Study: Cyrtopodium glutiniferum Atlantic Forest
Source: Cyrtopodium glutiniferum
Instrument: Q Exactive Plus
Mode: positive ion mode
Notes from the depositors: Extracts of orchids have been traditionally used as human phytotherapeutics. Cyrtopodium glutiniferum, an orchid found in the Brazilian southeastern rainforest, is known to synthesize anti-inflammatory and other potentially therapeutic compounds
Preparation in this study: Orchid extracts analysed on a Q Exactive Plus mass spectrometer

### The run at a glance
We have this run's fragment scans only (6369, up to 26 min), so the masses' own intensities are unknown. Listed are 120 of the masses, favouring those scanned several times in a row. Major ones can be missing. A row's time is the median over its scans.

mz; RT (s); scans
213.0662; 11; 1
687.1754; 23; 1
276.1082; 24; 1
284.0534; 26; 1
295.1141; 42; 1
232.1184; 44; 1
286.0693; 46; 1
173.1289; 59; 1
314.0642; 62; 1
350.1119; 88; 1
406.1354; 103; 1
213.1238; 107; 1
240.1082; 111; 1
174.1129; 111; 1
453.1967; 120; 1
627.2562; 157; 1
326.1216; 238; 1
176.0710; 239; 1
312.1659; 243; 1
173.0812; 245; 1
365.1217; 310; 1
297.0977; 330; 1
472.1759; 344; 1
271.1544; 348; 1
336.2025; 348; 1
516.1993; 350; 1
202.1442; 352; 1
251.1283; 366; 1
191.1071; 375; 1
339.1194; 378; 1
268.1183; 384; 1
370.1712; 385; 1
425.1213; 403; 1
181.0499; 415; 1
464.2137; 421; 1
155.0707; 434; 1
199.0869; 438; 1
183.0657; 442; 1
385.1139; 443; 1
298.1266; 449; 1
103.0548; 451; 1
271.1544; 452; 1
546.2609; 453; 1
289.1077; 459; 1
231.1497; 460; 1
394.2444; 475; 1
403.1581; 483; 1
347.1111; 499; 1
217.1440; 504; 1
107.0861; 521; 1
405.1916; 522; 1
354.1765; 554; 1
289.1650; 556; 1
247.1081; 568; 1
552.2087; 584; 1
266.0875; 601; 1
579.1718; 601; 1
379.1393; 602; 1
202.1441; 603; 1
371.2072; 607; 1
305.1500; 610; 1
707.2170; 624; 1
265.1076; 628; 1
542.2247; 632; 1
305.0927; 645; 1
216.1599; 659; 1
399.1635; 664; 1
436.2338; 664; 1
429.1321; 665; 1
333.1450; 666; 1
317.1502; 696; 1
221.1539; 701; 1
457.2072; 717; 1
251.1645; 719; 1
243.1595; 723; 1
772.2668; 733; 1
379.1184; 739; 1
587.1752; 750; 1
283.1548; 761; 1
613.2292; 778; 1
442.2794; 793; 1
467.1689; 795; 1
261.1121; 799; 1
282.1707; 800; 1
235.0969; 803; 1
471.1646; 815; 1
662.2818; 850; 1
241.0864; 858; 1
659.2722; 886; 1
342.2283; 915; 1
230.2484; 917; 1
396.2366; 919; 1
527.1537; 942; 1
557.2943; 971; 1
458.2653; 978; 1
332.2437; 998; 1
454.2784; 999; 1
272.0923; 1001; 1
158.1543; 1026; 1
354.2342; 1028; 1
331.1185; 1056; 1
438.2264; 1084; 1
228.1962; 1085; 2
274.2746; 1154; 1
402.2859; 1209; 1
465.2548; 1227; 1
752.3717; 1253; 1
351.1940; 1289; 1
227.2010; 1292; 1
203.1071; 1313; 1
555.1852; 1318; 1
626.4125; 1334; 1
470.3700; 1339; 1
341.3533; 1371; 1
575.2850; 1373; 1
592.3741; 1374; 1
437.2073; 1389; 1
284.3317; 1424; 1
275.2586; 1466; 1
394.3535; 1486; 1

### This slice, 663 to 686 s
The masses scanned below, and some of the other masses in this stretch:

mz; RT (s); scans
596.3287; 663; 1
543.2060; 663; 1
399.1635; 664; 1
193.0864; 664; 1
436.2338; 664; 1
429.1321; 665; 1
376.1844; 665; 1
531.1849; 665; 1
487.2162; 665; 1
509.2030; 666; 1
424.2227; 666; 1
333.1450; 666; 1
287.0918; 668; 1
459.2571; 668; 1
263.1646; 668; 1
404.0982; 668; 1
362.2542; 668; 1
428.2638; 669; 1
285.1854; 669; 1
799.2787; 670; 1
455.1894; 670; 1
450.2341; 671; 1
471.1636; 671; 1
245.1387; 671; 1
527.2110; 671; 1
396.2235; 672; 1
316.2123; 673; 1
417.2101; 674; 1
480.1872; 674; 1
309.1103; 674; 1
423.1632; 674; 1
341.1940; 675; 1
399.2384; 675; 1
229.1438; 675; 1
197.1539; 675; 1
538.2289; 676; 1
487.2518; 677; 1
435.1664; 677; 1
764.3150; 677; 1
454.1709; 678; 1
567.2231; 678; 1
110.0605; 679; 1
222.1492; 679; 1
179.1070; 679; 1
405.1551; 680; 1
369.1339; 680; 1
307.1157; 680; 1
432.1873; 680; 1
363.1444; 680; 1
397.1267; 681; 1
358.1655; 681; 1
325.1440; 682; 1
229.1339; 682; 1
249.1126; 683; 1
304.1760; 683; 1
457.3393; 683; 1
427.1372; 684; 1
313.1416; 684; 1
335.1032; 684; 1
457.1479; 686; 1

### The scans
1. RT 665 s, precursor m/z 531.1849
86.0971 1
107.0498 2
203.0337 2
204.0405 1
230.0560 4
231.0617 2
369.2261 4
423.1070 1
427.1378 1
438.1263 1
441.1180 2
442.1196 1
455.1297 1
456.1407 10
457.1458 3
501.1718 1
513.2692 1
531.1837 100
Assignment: C25H32NaO11+; most likely C25H32O11 as [M+Na]+. No structure assigned. Another ion of the same compound would help confirm this.
Peak formulas, by exact mass:
107.0498 = C7H7O+
204.0405 = C9H9NaO4+•
230.0560 = C11H11NaO4+•
427.1378 = C21H24NaO8+
441.1180 = C21H22NaO9+
456.1407 = C22H25NaO9+•
531.1837 = precursor

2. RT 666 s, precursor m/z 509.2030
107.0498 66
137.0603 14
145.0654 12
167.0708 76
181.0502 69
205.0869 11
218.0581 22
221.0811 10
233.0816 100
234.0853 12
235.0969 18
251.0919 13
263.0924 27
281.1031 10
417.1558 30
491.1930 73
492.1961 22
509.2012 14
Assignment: Comes out with scan 1, and the two masses fit one molecule, C25H32O11, as [M+Na]+ there and [M+H]+ here. So this ion is probably C25H33O11+.
Peak formulas, by exact mass:
107.0498 = C7H7O+
137.0603 = C8H9O2+
145.0654 = C10H9O+
167.0708 = C9H11O3+
181.0502 = C9H9O4+
205.0869 = C12H13O3+
218.0581 = C12H10O4+•
221.0811 = C12H13O4+
233.0816 = C13H13O4+
235.0969 = C13H15O4+
251.0919 = C13H15O5+
263.0924 = C14H15O5+
281.1031 = C14H17O6+
417.1558 = C22H25O8+
491.1930 = C25H31O10+
509.2012 = precursor

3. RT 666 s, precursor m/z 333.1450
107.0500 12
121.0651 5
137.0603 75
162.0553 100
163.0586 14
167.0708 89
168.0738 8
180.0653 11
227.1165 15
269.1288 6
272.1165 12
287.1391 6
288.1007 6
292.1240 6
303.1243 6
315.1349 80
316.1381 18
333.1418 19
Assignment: The ion is C17H21N2O5+.
Peak formulas, by exact mass:
107.0500 = C7H7O+
121.0651 = C8H9O+
137.0603 = C8H9O2+
162.0553 = C9H8NO2+
167.0708 = C9H11O3+
227.1165 = C11H17NO4+•
272.1165 = C15H16N2O3+•
315.1349 = C17H19N2O4+

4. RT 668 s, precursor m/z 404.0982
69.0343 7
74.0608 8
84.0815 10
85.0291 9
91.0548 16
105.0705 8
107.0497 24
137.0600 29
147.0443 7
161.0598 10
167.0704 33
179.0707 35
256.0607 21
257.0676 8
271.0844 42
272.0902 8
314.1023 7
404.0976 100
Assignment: Low-mass fragments fit 107.0497 C7H7O+, 105.0705 C8H9+, 91.0548 C7H7+, 85.0291 C4H5O2+, 84.0815 C5H10N+, 74.0608 C3H8NO+, 69.0343 C4H5O+.

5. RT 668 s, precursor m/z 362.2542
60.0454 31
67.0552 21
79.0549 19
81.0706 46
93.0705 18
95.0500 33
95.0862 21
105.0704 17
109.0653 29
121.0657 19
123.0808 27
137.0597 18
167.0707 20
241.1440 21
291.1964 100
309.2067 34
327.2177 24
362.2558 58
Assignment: The ion is C18H36NO6+.
Peak formulas, by exact mass:
67.0552 = C5H7+
79.0549 = C6H7+
81.0706 = C6H9+
93.0705 = C7H9+
95.0500 = C6H7O+
95.0862 = C7H11+
105.0704 = C8H9+
109.0653 = C7H9O+
121.0657 = C8H9O+
123.0808 = C8H11O+
137.0597 = C8H9O2+
167.0707 = C9H11O3+
291.1964 = C18H27O3+
327.2177 = C18H31O5+
362.2558 = precursor

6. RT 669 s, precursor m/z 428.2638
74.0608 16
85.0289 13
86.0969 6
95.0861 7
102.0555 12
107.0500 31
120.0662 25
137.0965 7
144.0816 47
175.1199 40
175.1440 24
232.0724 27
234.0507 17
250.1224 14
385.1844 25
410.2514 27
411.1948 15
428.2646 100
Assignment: Low-mass fragments fit 144.0816 C10H10N+, 137.0965 C9H13O+, 120.0662 C4H10NO3+, 107.0500 C7H7O+, 102.0555 C4H8NO2+, 95.0861 C7H11+, 86.0969 C5H12N+, 85.0289 C4H5O2+, 74.0608 C3H8NO+.

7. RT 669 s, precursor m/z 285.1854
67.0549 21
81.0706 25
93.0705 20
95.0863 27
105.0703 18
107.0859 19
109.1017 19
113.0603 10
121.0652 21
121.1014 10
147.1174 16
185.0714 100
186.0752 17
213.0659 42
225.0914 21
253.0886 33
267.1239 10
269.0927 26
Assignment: Tentative composition C19H25O2+.

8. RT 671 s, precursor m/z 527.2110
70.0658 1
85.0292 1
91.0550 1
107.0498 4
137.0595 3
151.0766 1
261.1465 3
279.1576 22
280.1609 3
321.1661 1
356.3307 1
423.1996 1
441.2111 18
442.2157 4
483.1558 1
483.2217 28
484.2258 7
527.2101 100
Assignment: C23H36NaO12+; most likely C23H36O12 as [M+Na]+. No structure assigned.
Peak formulas, by exact mass:
107.0498 = C7H7O+
137.0595 = C8H9O2+
279.1576 = C14H24NaO4+
441.2111 = C20H34NaO9+
483.2217 = C22H36NaO10+
527.2101 = precursor

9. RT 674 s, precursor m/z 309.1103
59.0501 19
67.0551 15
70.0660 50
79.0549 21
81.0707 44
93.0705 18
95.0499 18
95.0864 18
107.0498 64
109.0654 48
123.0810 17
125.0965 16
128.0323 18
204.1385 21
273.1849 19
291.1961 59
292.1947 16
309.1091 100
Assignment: Low-mass fragments fit 125.0965 C8H13O+, 123.0810 C8H11O+, 109.0654 C7H9O+, 107.0498 C7H7O+, 95.0864 C7H11+, 95.0499 C6H7O+, 93.0705 C7H9+, 81.0707 C6H9+, 79.0549 C6H7+, 70.0660 C4H8N+.

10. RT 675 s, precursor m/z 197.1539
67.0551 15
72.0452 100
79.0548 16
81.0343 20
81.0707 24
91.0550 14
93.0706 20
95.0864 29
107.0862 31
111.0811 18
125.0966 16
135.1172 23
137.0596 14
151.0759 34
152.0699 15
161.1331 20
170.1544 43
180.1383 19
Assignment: The ion is C12H21O2+.
Peak formulas, by exact mass:
67.0551 = C5H7+
79.0548 = C6H7+
81.0343 = C5H5O+
81.0707 = C6H9+
91.0550 = C7H7+
93.0706 = C7H9+
95.0864 = C7H11+
107.0862 = C8H11+
111.0811 = C7H11O+
125.0966 = C8H13O+
135.1172 = C10H15+
161.1331 = C12H17+

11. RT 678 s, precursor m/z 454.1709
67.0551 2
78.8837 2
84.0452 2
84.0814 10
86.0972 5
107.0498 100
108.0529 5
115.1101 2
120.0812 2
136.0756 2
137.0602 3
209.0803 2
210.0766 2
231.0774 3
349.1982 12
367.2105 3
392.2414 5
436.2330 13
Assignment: Tentative composition C19H29NNaO10+. Another ion of the same compound would help confirm this.
Peak formulas, by exact mass:
84.0814 = C5H10N+
86.0972 = C5H12N+
107.0498 = C7H7O+

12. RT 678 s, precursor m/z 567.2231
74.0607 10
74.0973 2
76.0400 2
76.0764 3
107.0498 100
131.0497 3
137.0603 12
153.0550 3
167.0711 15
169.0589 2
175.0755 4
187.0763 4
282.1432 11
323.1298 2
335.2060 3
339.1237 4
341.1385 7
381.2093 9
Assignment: Low-mass fragments fit 167.0711 C9H11O3+, 107.0498 C7H7O+, 74.0607 C3H8NO+.

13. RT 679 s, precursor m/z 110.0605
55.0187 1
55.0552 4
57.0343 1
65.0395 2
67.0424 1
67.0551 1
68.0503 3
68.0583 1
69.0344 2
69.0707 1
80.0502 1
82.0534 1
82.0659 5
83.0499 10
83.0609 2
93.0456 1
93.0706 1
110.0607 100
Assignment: The ion is C6H8NO+.
Peak formulas, by exact mass:
55.0187 = C3H3O+
55.0552 = C4H7+
57.0343 = C3H5O+
65.0395 = C5H5+
67.0551 = C5H7+
68.0503 = C4H6N+
69.0344 = C4H5O+
80.0502 = C5H6N+
82.0659 = C5H8N+
83.0499 = C5H7O+
110.0607 = precursor

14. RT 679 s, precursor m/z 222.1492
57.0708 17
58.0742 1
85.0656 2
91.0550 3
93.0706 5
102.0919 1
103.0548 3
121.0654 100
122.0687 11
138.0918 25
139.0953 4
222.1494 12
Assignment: C13H19NO2, seen as [M+H]+. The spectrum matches C5:0 Tyramine, CCCCC(=O)NCCc1ccc(O)cc1 (MSI level 2).
Peak formulas, by exact mass:
57.0708 = C4H9+
85.0656 = C5H9O+
91.0550 = C7H7+ benzyl/tropylium
93.0706 = C7H9+
102.0919 = C5H12NO+
103.0548 = C8H7+
121.0654 = C8H9O+
138.0918 = C8H12NO+
222.1494 = precursor

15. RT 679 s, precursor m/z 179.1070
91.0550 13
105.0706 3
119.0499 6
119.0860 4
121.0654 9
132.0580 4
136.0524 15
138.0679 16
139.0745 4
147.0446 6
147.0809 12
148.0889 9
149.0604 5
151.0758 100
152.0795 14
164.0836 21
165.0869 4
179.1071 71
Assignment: C11H15O2+; most likely C11H14O2 as [M+H]+. No structure assigned. Class: Benzene and substituted derivatives.
Structure candidates for C11H14O2 [M+H]+, most likely first:
Methyl isoeugenol, CC=Cc1ccc(OC)c(OC)c1 (0.38)
not listed (0.62)
Peak formulas, by exact mass:
91.0550 = C7H7+
119.0499 = C8H7O+
119.0860 = C9H11+
121.0654 = C8H9O+
136.0524 = C8H8O2+•
138.0679 = C8H10O2+•
147.0809 = C10H11O+
149.0604 = C9H9O2+
151.0758 = C9H11O2+
164.0836 = C10H12O2+•
179.1071 = precursor

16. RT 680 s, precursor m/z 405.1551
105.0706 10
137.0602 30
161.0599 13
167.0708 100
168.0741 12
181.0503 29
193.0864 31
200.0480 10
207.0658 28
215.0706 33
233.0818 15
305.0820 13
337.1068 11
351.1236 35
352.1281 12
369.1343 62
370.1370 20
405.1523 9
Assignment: C21H25O8+; most likely C21H24O8 as [M+H]+. No structure assigned.
Peak formulas, by exact mass:
105.0706 = C8H9+
137.0602 = C8H9O2+
161.0599 = C10H9O2+
167.0708 = C9H11O3+
181.0503 = C9H9O4+
193.0864 = C11H13O3+
207.0658 = C11H11O4+
215.0706 = C13H11O3+
233.0818 = C13H13O4+
305.0820 = C19H13O4+
351.1236 = C21H19O5+
369.1343 = C21H21O6+
405.1523 = precursor

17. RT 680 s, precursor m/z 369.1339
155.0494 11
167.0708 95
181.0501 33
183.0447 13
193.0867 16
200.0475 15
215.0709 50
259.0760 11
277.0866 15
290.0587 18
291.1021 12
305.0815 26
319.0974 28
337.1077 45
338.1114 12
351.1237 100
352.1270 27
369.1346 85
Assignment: Comes out with scan 16, and the two masses fit one molecule, C21H24O8, as [M+H]+ there and [M+H-2H2O]+ here. The ion is then C21H21O6+.
Peak formulas, by exact mass:
155.0494 = C11H7O+
167.0708 = C9H11O3+
181.0501 = C9H9O4+
183.0447 = C12H7O2+
193.0867 = C11H13O3+
200.0475 = C12H8O3+•
215.0709 = C13H11O3+
259.0760 = C18H11O2+
277.0866 = C18H13O3+
290.0587 = C18H10O4+•
305.0815 = C19H13O4+
319.0974 = C20H15O4+
351.1237 = C21H19O5+
369.1346 = precursor

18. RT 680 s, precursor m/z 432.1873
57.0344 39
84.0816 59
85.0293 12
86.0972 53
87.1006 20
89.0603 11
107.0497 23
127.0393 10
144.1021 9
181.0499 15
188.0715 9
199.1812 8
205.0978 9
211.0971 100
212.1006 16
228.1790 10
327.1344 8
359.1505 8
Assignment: The ion is C19H30NO10+.
Peak formulas, by exact mass:
57.0344 = C3H5O+
85.0293 = C4H5O2+
89.0603 = C4H9O2+
107.0497 = C7H7O+
127.0393 = C6H7O3+
181.0499 = C9H9O4+
188.0715 = C11H10NO2+
211.0971 = C11H15O4+

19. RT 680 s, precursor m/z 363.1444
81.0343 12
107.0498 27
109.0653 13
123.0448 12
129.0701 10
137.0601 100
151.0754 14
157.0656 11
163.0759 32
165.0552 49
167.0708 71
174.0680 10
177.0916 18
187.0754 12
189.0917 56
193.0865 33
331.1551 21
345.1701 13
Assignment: The ion is C19H23O7+.
Peak formulas, by exact mass:
81.0343 = C5H5O+
107.0498 = C7H7O+
109.0653 = C7H9O+
123.0448 = C7H7O2+
129.0701 = C10H9+
137.0601 = C8H9O2+
151.0754 = C9H11O2+
157.0656 = C11H9O+
163.0759 = C10H11O2+
165.0552 = C9H9O3+
167.0708 = C9H11O3+
174.0680 = C11H10O2+•
177.0916 = C11H13O2+
187.0754 = C12H11O2+
189.0917 = C12H13O2+
193.0865 = C11H13O3+

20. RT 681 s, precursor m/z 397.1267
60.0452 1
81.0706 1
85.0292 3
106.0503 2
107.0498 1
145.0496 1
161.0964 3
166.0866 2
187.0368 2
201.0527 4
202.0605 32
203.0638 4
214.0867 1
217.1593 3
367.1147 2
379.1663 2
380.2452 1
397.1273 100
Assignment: C20H22NaO7+; most likely C20H22O7 as [M+Na]+. No structure assigned.
Structure candidates for C20H22O7 [M+Na]+, most likely first:
COc1cc(C(=O)C(CO)Oc2ccc(C=CCO)cc2OC)ccc1O (in silico) (0.18)
COc1cc(C2Oc3cc(C=CCO)cc(OC)c3OC2CO)ccc1O (0.04)
not listed (0.78)
Peak formulas, by exact mass:
85.0292 = C4H5O2+
107.0498 = C7H7O+
145.0496 = C6H9O4+
161.0964 = C11H13O+
187.0368 = C9H8NaO3+
201.0527 = C10H10NaO3+
202.0605 = C10H11NaO3+•
397.1273 = precursor

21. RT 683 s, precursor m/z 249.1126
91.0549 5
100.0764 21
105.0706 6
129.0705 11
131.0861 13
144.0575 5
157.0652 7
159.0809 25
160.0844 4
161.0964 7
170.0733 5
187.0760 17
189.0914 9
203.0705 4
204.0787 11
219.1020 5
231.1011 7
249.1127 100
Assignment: The ion is C14H17O4+.
Peak formulas, by exact mass:
91.0549 = C7H7+
105.0706 = C8H9+
129.0705 = C10H9+
131.0861 = C10H11+
144.0575 = C10H8O+•
157.0652 = C11H9O+
159.0809 = C11H11O+
161.0964 = C11H13O+
170.0733 = C12H10O+•
187.0760 = C12H11O2+
189.0914 = C12H13O2+
203.0705 = C12H11O3+
204.0787 = C12H12O3+•
219.1020 = C13H15O3+
249.1127 = precursor

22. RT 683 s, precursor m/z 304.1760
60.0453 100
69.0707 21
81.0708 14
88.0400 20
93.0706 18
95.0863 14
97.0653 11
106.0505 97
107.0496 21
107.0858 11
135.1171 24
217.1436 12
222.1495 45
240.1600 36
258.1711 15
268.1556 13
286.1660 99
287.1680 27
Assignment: C14H26NO6+; most likely C14H25NO6 as [M+H]+. No structure assigned.
Structure candidates for C14H25NO6 [M+H]+, most likely first:
O=C(O)CCCCCCCCCC(=O)NC(CO)C(=O)O (in silico) (0.21)
not listed (0.79)
Peak formulas, by exact mass:
60.0453 = C2H6NO+
69.0707 = C5H9+
81.0708 = C6H9+
88.0400 = C3H6NO2+
93.0706 = C7H9+
95.0863 = C7H11+
97.0653 = C6H9O+
106.0505 = C3H8NO3+
107.0496 = C7H7O+
107.0858 = C8H11+
135.1171 = C10H15+
217.1436 = C11H21O4+
222.1495 = C13H20NO2+
240.1600 = C13H22NO3+
258.1711 = C13H24NO4+
268.1556 = C14H22NO4+
286.1660 = C14H24NO5+

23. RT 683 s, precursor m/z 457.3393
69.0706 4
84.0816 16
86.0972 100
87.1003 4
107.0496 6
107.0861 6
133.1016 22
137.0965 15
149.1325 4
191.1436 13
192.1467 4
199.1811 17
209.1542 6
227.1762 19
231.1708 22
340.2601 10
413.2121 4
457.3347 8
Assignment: C23H45N4O5+; most likely C23H44N4O5 as [M+H]+. No structure assigned.
Peak formulas, by exact mass:
69.0706 = C5H9+
84.0816 = C5H10N+
86.0972 = C5H12N+
107.0496 = C7H7O+
107.0861 = C8H11+
133.1016 = C10H13+
137.0965 = C9H13O+
191.1436 = C13H19O+
199.1811 = C11H23N2O+
209.1542 = C13H21O2+
227.1762 = C12H23N2O2+
231.1708 = C11H23N2O3+

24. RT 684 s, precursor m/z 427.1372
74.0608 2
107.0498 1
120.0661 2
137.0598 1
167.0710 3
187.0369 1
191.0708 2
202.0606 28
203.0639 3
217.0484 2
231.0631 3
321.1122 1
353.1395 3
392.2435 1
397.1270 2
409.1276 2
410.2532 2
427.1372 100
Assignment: Comes out with scan 16, and together they fit one molecule, C21H24O8, as [M+H]+ there and [M+Na]+ here. That would make the ion C21H24NaO8+.
Structure candidates for C21H24O8 [M+Na]+, most likely first:
COc1cc(C=CCO)ccc1OC(CO)C(=O)c1cc(OC)c(O)c(OC)c1 (in silico) (0.16)
Nitidanin, COc1cc(C2Oc3cc(C=CCO)cc(OC)c3OC2CO)cc(OC)c1O (0.03)
not listed (0.81)
Peak formulas, by exact mass:
107.0498 = C7H7O+
137.0598 = C8H9O2+
167.0710 = C9H11O3+
187.0369 = C9H8NaO3+
191.0708 = C11H11O3+
202.0606 = C10H11NaO3+•
217.0484 = C10H10NaO4+
231.0631 = C11H12NaO4+
321.1122 = C18H18NaO4+
353.1395 = C21H21O5+
397.1270 = C20H22NaO7+
409.1276 = C21H22NaO7+
427.1372 = precursor

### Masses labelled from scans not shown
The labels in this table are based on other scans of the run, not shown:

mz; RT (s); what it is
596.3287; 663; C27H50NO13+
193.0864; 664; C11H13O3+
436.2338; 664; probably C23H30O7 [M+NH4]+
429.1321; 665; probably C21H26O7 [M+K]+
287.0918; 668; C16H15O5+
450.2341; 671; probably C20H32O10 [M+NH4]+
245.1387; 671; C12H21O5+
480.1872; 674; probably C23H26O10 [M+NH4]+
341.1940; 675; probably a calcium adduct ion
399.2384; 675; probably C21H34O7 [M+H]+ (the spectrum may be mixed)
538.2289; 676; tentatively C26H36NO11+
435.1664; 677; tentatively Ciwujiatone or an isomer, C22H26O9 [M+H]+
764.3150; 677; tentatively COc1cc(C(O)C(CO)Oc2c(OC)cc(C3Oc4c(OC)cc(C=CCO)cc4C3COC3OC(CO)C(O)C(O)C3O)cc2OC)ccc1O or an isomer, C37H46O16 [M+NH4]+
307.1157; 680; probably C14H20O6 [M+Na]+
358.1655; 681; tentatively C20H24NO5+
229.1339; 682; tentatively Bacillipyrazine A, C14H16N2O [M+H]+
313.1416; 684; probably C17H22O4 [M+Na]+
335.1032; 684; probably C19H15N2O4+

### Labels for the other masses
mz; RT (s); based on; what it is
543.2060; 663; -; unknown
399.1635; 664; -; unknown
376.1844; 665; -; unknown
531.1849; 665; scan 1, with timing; probably [M+Na]+ of the molecule that gives 509.2030 (C25H32O11)
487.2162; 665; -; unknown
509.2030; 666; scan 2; probably C25H32O11 [M+H]+
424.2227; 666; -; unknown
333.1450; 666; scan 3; C17H21N2O5+
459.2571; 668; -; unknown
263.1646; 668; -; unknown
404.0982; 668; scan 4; unknown
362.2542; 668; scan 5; C18H36NO6+
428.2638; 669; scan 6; unknown
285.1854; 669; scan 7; tentatively C19H25O2+
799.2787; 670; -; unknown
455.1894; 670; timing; probably [M+Na]+ of the molecule that gives 450.2341 (C20H32O10)
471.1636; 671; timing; probably [M+K]+ of the molecule that gives 450.2341 (C20H32O10)
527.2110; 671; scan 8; probably C23H36O12 [M+Na]+
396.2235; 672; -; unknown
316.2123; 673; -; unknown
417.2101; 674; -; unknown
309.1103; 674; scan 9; unknown
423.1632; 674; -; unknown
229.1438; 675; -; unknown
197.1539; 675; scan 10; C12H21O2+
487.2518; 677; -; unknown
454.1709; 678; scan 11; tentatively C19H29NNaO10+
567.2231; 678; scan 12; unknown
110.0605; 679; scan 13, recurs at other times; C6H8NO+ (perhaps background, or a peak's tail)
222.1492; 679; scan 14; putatively C5:0 Tyramine, C13H19NO2 [M+H]+
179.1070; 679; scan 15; probably C11H14O2 [M+H]+
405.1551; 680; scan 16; probably C21H24O8 [M+H]+
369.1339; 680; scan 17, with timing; probably [M+H-2H2O]+ of the molecule that gives 405.1551 (C21H24O8)
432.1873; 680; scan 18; C19H30NO10+
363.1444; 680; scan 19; C19H23O7+
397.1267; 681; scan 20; probably C20H22O7 [M+Na]+
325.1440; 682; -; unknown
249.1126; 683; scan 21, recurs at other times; C14H17O4+ (perhaps background, or a peak's tail)
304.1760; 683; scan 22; probably C14H25NO6 [M+H]+
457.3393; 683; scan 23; probably C23H44N4O5 [M+H]+
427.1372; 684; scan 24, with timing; probably [M+Na]+ of the molecule that gives 405.1551 (C21H24O8)
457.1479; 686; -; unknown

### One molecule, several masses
- At 666 s, 2 masses probably come from one molecule, C25H32O11: 509.2030 [M+H]+ and 531.1849 [M+Na]+.
- At 671 s, 3 masses probably come from one molecule, C20H32O10: 450.2341 [M+NH4]+, 455.1894 [M+Na]+ and 471.1636 [M+K]+.
- At 680 s, 3 masses probably come from one molecule, C21H24O8: 405.1551 [M+H]+, 427.1372 [M+Na]+ and 369.1339 [M+H-2H2O]+.